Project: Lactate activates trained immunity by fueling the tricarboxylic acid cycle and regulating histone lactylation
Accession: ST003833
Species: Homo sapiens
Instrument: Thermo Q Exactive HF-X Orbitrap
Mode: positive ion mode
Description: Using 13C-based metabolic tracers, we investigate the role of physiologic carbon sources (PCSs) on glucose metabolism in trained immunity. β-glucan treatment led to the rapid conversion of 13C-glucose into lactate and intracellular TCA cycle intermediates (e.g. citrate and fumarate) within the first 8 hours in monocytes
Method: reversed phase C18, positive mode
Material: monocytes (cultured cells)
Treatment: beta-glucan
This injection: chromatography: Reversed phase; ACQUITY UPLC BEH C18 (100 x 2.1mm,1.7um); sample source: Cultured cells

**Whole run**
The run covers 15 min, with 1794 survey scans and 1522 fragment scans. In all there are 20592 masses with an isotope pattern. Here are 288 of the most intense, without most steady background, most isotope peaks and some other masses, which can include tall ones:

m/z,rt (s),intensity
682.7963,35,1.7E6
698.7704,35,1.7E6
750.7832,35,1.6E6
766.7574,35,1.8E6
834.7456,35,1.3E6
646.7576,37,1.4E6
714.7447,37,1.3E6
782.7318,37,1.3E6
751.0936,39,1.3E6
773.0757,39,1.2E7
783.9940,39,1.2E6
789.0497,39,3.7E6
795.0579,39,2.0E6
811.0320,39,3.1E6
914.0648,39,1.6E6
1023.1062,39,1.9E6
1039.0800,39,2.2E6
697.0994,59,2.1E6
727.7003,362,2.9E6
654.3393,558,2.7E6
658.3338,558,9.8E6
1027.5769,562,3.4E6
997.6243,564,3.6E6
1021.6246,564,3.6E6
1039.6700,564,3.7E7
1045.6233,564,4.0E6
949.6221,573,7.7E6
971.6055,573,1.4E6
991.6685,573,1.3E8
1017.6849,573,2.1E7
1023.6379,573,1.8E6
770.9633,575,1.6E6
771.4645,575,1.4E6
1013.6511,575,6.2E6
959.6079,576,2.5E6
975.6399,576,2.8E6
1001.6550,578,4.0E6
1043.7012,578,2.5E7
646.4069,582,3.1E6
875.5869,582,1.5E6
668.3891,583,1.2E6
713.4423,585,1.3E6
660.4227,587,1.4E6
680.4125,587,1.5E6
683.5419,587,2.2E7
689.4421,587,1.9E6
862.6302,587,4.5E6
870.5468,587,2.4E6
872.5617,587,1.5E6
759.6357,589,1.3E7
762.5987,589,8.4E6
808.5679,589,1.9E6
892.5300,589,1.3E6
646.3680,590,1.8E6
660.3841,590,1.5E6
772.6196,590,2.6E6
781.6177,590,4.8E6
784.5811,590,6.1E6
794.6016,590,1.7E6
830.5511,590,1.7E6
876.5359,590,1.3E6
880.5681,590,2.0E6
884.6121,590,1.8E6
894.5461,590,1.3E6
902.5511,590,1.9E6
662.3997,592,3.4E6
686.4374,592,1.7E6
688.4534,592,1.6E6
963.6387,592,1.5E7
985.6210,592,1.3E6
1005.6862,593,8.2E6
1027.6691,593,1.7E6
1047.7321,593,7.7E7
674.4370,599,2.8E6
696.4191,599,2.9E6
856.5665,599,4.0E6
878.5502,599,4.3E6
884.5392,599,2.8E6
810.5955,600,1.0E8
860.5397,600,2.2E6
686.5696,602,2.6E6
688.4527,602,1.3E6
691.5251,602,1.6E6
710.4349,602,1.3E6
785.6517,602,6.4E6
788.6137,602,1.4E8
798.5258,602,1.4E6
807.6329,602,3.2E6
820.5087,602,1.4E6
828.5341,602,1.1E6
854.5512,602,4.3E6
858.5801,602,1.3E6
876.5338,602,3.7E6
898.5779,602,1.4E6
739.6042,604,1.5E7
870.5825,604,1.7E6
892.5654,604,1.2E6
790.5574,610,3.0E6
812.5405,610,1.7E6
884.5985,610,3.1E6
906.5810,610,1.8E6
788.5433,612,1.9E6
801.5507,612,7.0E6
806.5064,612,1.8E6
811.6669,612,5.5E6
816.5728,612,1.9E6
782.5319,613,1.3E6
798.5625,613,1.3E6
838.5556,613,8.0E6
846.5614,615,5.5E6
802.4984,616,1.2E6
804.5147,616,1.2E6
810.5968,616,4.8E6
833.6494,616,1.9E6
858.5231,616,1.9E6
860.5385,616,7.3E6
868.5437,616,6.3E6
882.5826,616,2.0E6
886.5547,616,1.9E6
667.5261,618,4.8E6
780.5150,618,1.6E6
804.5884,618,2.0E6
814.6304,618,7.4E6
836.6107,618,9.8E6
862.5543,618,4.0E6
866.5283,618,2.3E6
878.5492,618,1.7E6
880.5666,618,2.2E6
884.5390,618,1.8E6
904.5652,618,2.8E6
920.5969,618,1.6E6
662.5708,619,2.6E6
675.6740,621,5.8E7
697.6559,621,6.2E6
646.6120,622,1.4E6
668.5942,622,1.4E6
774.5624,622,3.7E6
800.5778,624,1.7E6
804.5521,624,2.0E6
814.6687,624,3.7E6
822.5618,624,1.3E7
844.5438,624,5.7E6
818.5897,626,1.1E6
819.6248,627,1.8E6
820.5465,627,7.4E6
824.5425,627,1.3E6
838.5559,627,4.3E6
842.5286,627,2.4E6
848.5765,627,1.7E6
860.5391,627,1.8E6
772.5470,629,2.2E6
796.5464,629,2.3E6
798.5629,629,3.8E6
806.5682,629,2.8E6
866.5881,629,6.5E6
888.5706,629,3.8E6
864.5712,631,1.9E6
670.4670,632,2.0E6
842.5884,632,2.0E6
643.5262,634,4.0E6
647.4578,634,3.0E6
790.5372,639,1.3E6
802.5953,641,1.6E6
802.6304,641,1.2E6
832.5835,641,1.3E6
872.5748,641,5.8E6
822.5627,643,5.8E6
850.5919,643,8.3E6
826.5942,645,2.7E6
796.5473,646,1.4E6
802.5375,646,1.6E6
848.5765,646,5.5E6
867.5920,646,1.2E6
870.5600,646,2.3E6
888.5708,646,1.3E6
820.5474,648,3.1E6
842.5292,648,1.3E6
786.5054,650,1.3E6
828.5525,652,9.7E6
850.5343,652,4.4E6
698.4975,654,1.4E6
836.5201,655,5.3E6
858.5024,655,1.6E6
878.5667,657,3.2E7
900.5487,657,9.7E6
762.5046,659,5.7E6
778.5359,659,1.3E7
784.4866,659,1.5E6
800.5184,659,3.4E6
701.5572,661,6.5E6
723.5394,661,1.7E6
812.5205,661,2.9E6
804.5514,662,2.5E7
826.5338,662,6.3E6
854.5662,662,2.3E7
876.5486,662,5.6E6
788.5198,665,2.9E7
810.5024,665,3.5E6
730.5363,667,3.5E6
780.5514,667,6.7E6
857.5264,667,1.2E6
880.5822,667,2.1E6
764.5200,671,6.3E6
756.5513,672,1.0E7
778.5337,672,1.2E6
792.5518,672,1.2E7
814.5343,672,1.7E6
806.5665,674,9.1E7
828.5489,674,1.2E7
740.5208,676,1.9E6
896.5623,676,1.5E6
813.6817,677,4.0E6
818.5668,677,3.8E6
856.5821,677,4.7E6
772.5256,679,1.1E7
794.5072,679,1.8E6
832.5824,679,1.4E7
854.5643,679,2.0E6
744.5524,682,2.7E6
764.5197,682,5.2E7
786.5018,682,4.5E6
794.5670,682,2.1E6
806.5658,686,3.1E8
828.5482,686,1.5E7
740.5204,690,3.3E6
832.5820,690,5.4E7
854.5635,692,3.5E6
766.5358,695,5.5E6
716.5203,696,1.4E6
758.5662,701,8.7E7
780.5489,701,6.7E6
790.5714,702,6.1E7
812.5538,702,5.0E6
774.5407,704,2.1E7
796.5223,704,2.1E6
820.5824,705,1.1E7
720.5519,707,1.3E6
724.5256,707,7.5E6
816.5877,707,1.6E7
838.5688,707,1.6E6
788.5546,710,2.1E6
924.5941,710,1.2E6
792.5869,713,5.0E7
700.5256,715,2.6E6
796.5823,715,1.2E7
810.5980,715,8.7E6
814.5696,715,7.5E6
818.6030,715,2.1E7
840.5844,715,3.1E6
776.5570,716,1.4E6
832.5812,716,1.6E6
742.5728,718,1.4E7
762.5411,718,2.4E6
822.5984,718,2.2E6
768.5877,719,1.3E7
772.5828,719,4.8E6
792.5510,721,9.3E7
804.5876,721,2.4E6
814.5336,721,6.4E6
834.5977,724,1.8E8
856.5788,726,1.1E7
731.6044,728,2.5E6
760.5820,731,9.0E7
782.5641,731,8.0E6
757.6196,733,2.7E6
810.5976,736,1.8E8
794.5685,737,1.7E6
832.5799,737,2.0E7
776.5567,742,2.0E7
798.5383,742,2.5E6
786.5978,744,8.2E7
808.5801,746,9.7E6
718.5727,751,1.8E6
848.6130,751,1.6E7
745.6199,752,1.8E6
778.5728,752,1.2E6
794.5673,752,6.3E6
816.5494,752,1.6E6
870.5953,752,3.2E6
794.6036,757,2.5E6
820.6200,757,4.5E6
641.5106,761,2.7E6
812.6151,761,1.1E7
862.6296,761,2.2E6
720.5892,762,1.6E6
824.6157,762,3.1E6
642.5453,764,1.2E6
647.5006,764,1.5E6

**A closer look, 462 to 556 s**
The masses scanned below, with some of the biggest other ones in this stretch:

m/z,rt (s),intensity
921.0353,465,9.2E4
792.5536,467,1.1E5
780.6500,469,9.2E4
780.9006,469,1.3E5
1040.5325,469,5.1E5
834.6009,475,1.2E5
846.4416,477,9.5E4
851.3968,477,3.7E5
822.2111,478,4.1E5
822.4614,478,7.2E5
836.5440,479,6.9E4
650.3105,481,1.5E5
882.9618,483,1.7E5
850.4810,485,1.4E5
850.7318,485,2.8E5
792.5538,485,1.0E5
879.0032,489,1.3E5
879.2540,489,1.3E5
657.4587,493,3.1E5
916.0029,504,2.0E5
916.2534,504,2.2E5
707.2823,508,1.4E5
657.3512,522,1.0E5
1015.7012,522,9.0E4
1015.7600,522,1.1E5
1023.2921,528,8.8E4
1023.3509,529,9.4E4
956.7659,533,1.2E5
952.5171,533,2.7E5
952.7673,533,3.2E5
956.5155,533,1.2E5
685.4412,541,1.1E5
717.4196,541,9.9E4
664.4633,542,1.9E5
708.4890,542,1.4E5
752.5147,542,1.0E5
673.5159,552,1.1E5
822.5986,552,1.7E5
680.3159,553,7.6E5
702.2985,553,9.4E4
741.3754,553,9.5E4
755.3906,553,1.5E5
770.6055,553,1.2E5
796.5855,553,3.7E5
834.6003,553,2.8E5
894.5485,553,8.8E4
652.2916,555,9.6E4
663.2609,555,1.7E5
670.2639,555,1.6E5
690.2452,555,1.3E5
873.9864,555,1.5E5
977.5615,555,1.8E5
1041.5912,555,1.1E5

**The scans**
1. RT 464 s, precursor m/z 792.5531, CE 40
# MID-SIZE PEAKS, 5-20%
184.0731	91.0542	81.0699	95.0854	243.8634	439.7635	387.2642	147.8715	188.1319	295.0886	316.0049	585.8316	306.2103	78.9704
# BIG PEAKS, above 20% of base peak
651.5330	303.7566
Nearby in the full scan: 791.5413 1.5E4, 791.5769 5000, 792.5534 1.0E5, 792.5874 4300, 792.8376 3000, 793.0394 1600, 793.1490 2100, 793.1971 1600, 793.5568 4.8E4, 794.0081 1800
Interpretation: Composition C45H79NO8P+; not identified further.

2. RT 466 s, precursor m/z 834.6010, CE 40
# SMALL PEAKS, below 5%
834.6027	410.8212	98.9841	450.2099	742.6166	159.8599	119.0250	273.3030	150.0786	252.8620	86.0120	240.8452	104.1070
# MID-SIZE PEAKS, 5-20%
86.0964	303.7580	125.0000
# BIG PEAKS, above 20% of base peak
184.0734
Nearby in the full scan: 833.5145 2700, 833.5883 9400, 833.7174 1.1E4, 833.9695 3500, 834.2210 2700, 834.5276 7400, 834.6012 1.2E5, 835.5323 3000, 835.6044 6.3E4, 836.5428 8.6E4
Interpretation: Lipid: PC 40:6 (C48H84NO8P, [M+H]+). Only the total of carbons and double bonds is known.
Peak assignments:
- 834.6027: precursor
- 86.0964: C5H12N+

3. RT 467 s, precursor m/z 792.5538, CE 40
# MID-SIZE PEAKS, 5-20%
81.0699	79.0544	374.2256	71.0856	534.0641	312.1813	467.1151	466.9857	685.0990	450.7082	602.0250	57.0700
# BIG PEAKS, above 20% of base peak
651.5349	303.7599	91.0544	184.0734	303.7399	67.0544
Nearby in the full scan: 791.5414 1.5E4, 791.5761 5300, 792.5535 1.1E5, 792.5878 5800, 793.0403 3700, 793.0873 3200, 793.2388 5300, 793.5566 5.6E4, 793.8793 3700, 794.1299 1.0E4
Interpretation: Tentative composition C45H79NO8P+. Likely class: Glycerophospholipids.
Peak assignments:
- 651.5349: C43H71O4+
- 312.1813: C16H26NO5+
- 91.0544: C7H7+
- 81.0699: C6H9+
- 79.0544: C6H7+
- 71.0856: C5H11+
- 67.0544: C5H7+
- 57.0700: C4H9+

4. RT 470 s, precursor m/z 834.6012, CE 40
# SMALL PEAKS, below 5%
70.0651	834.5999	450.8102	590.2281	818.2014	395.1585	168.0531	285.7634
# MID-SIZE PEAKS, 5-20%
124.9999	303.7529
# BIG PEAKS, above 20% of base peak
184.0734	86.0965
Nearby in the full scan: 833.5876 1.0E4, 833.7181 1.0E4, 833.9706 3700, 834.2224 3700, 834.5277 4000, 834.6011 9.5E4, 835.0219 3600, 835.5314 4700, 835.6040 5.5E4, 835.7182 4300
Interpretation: Lipid: PC 40:6 (C48H84NO8P, [M+H]+).
Peak assignments:
- 834.5999: precursor
- 86.0965: C5H12N+

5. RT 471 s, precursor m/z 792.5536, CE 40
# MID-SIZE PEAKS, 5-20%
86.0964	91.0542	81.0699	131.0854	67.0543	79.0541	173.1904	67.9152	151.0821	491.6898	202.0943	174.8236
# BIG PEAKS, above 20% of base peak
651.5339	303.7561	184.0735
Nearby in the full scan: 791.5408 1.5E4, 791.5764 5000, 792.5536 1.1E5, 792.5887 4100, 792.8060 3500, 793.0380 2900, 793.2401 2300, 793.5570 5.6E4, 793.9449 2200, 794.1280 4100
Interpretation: Composition C45H79NO8P+; not identified further. Likely class: Glycerophospholipids.
Peak assignments:
- 651.5339: C43H71O4+
- 173.1904: C11H25O+
- 131.0854: C10H11+
- 91.0542: C7H7+
- 86.0964: C5H12N+
- 81.0699: C6H9+
- 79.0541: C6H7+
- 67.0543: C5H7+

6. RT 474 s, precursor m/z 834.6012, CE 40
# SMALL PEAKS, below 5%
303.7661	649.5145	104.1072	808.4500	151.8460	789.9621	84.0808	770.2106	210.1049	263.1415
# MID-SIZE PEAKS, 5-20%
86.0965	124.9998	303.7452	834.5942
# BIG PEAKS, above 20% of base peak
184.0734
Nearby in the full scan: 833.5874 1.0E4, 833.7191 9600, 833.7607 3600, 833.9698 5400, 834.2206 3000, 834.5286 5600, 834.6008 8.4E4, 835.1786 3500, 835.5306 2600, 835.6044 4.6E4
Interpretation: [M+H]+ of PC 40:6, C48H84NO8P (rule-based lipid annotation).
Peak assignments:
- 834.5942: precursor
- 86.0965: C5H12N+

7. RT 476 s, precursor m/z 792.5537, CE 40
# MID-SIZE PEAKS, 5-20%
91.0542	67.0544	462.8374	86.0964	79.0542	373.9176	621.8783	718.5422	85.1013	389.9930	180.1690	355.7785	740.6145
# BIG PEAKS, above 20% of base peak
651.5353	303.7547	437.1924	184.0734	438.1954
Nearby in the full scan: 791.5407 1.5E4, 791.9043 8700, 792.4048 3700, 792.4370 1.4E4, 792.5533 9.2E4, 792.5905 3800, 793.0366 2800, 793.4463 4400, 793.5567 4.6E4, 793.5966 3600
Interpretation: Tentative composition C45H79NO8P+. Likely class: Glycerophospholipids.
Peak assignments:
- 651.5353: C43H71O4+
- 91.0542: C7H7+
- 86.0964: C5H12N+
- 85.1013: C6H13+
- 79.0542: C6H7+
- 67.0544: C5H7+

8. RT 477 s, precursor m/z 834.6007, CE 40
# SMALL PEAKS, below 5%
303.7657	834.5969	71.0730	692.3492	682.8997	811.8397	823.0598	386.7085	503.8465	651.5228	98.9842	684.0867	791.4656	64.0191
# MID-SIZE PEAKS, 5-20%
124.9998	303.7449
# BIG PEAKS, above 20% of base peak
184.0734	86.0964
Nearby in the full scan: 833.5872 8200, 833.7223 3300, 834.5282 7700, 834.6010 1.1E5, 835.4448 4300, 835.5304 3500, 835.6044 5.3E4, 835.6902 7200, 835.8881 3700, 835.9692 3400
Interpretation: phosphatidylcholine; PC 40:6; C48H84NO8P; [M+H]+.
Peak assignments:
- 834.5969: precursor
- 86.0964: C5H12N+

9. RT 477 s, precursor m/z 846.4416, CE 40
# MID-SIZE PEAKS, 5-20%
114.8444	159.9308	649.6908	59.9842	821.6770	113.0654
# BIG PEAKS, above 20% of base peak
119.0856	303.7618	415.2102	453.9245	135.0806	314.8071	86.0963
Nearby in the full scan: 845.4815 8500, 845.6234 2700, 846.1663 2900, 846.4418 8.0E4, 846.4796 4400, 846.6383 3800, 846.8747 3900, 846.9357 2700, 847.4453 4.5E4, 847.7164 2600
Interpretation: Low-mass fragments fit 135.0806 C9H11O+, 119.0856 C9H11+, 86.0963 C5H12N+.

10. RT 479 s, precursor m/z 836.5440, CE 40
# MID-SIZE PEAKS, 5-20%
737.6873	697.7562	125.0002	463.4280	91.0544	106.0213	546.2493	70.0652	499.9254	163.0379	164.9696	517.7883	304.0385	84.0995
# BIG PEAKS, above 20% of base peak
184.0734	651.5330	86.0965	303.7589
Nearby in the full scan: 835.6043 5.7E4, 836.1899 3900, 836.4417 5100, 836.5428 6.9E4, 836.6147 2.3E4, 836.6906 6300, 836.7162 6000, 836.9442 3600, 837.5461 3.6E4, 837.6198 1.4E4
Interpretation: Tentatively the lipid PS 40:6 (C46H78NO10P, [M+H]+). The spectrum may be mixed.
Peak assignments:
- 91.0544: C7H7+
- 86.0965: C5H12N+
- 70.0652: C4H8N+

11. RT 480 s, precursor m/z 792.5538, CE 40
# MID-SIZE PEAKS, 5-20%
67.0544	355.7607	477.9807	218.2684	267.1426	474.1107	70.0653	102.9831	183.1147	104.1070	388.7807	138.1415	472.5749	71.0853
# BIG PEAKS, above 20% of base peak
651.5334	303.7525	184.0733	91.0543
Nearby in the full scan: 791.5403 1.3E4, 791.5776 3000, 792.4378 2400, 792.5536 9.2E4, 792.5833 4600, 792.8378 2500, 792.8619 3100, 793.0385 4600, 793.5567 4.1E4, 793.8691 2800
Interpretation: Tentative composition C45H79NO8P+.
Peak assignments:
- 651.5334: C43H71O4+
- 183.1147: C7H20O3P+
- 104.1070: C5H14NO+
- 91.0543: C7H7+
- 71.0853: C5H11+
- 70.0653: C4H8N+
- 67.0544: C5H7+

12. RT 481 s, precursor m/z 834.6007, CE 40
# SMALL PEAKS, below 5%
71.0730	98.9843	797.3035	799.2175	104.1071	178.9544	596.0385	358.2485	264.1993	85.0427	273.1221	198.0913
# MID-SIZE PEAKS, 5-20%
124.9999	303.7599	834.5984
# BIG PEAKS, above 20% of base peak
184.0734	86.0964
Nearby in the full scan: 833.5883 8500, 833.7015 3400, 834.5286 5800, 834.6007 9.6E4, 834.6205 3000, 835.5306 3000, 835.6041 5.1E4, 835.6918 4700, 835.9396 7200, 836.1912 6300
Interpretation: [M+H]+ of PC 40:6, C48H84NO8P (rule-based lipid annotation).
Peak assignments:
- 834.5984: precursor
- 86.0964: C5H12N+

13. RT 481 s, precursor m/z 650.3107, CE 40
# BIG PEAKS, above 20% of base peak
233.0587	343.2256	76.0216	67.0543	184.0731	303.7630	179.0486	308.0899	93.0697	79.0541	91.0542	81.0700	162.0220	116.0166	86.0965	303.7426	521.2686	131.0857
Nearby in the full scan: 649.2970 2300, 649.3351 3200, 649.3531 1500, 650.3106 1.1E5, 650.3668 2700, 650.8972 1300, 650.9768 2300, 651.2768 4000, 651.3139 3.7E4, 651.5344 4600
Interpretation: Mass differences fit C5H7NO3 to 521.2686. Low-mass fragments fit 131.0857 C10H11+, 93.0697 C7H9+, 91.0542 C7H7+, 86.0965 C5H12N+, 81.0700 C6H9+, 79.0541 C6H7+, 67.0543 C5H7+.

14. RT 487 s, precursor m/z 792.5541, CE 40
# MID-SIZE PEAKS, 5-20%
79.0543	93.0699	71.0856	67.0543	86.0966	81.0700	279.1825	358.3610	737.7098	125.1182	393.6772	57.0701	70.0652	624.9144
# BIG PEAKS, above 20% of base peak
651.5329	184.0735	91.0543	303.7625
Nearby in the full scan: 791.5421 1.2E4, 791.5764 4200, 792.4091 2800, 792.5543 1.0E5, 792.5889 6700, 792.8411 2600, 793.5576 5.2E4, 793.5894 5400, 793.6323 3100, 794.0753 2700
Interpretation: Tentative composition C45H79NO8P+.
Peak assignments:
- 279.1825: C16H25NO3+•
- 93.0699: C7H9+
- 91.0543: C7H7+
- 86.0966: C5H12N+
- 81.0700: C6H9+
- 79.0543: C6H7+
- 71.0856: C5H11+
- 70.0652: C4H8N+
- 67.0543: C5H7+
- 57.0701: C4H9+

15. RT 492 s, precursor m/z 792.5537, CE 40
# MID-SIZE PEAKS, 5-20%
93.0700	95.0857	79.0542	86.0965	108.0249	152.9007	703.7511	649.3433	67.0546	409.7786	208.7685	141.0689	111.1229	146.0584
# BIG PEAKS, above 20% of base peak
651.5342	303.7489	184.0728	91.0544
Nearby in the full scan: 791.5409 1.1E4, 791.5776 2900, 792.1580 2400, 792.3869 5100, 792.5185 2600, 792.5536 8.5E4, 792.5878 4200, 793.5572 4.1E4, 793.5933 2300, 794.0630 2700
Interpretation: Composition C45H79NO8P+; not identified further. Likely class: Glycerophospholipids.
Peak assignments:
- 651.5342: C43H71O4+
- 141.0689: C11H9+
- 95.0857: C7H11+
- 93.0700: C7H9+
- 91.0544: C7H7+
- 86.0965: C5H12N+
- 79.0542: C6H7+
- 67.0546: C5H7+

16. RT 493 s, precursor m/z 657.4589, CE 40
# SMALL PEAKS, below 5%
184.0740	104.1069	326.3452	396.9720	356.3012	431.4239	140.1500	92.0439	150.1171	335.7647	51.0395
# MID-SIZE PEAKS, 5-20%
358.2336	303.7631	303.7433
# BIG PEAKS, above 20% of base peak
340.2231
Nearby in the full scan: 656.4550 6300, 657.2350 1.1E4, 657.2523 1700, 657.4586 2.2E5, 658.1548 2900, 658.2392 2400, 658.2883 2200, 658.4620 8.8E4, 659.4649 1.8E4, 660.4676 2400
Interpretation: Ranked ion formulas (unconfirmed): C35H66N2O7P+ 0.42.

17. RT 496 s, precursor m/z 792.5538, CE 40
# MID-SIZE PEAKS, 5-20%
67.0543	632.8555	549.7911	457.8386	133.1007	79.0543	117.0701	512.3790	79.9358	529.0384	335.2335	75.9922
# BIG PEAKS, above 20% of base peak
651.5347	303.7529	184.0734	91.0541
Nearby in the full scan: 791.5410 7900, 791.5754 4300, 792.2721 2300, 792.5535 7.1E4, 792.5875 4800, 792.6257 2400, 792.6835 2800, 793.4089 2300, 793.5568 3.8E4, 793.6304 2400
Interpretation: Composition C45H79NO8P+; not identified further. Likely class: Glycerophospholipids.
Peak assignments:
- 651.5347: C43H71O4+
- 335.2335: C17H36O4P+
- 133.1007: C10H13+
- 117.0701: C9H9+
- 91.0541: C7H7+
- 79.0543: C6H7+
- 67.0543: C5H7+

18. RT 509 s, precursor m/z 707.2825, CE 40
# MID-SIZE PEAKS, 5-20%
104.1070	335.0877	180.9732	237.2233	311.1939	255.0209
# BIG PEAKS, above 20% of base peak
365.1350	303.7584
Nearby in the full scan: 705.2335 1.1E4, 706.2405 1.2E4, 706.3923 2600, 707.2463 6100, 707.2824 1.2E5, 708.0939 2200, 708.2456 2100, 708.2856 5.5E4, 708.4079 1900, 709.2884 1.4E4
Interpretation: Low-mass fragments fit 104.1070 C5H14NO+. Ranked ion formulas (unconfirmed): C34H47N2O12S+ 0.13.

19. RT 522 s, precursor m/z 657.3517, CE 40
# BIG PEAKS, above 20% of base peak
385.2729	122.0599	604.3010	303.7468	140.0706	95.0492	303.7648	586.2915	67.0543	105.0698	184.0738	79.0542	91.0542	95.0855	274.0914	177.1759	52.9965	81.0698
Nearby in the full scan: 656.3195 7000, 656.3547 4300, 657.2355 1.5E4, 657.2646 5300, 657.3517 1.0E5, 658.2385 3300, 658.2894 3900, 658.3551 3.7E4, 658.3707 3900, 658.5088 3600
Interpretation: Low-mass fragments fit 140.0706 C7H10NO2+, 105.0698 C8H9+, 95.0855 C7H11+, 95.0492 C6H7O+, 91.0542 C7H7+, 81.0698 C6H9+, 79.0542 C6H7+, 67.0543 C5H7+.

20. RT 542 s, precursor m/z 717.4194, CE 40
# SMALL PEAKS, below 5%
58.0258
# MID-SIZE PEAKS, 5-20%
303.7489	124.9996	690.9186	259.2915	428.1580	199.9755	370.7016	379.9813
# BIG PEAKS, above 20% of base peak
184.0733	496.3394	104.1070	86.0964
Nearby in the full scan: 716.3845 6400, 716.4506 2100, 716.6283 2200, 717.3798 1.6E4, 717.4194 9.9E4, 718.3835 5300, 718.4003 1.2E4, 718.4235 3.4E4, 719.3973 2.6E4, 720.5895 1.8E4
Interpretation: Low-mass fragments fit 104.1070 C5H14NO+, 86.0964 C5H12N+.

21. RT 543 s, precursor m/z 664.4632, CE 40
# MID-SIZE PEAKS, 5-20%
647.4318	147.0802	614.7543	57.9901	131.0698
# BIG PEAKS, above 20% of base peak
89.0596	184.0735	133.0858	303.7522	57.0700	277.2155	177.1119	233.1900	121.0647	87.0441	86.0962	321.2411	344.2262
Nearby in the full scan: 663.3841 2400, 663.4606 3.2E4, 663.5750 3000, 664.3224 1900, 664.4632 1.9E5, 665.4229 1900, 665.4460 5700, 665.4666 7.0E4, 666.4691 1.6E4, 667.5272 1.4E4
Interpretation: Low-mass fragments fit 89.0596 C4H9O2+, 87.0441 C4H7O2+, 86.0962 C5H12N+, 57.0700 C4H9+.

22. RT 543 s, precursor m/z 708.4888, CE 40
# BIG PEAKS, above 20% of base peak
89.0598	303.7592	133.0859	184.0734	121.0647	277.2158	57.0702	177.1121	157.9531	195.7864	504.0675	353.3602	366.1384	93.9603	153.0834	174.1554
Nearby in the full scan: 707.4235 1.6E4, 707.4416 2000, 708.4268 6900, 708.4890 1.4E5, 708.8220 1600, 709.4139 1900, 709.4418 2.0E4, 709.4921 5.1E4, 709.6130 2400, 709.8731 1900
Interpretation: Low-mass fragments fit 133.0859 C6H13O3+, 89.0598 C4H9O2+, 57.0702 C4H9+.

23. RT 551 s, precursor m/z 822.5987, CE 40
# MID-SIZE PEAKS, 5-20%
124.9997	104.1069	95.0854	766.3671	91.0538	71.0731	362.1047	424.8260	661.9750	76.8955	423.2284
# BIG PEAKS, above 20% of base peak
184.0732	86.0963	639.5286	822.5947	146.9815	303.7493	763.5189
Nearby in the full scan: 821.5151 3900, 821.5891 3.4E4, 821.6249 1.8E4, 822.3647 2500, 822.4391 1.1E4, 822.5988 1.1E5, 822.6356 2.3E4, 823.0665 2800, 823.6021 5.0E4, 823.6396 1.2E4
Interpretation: Composition C45H86NNaO8P+; not identified further. Likely class: Glycerophospholipids. Another ion of the same compound would help confirm this.
Peak assignments:
- 822.5947: precursor
- 146.9815: C2H5NaO4P+
- 104.1069: C5H14NO+
- 95.0854: C7H11+
- 91.0538: C7H7+
- 86.0963: C5H12N+

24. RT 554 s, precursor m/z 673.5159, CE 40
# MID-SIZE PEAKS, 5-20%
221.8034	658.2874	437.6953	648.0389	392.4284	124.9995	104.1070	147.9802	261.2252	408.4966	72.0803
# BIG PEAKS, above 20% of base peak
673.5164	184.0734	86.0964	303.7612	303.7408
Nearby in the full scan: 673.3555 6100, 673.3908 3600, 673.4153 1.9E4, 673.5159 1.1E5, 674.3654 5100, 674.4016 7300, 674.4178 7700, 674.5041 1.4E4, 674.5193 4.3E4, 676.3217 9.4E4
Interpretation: Low-mass fragments fit 104.1070 C5H14NO+, 86.0964 C5H12N+, 72.0803 C4H10N+.

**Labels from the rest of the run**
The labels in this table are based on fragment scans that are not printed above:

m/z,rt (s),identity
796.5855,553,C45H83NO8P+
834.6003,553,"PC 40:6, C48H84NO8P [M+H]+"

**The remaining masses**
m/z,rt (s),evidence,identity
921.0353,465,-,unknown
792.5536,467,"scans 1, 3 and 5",probably C45H79NO8P+
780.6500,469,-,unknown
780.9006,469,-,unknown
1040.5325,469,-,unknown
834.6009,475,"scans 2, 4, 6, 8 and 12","PC 40:6, C48H84NO8P [M+H]+"
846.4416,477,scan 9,unknown
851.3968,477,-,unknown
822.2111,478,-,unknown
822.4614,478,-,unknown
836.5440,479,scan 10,"tentatively PS 40:6, C46H78NO10P [M+H]+ (the spectrum may be mixed)"
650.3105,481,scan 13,unknown
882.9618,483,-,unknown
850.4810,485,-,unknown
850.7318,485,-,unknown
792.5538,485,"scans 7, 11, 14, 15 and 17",tentatively C45H79NO8P+
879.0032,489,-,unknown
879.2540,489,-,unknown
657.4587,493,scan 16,unknown
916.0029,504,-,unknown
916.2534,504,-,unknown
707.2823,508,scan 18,unknown
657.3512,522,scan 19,unknown
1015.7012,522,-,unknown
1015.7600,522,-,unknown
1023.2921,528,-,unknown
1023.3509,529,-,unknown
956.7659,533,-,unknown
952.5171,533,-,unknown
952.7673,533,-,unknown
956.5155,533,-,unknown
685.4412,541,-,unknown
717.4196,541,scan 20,unknown
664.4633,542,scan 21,unknown
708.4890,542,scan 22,unknown
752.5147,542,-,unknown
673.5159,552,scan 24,unknown
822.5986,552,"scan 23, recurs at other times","probably C45H86NNaO8P+ (perhaps background, or a peak's tail)"
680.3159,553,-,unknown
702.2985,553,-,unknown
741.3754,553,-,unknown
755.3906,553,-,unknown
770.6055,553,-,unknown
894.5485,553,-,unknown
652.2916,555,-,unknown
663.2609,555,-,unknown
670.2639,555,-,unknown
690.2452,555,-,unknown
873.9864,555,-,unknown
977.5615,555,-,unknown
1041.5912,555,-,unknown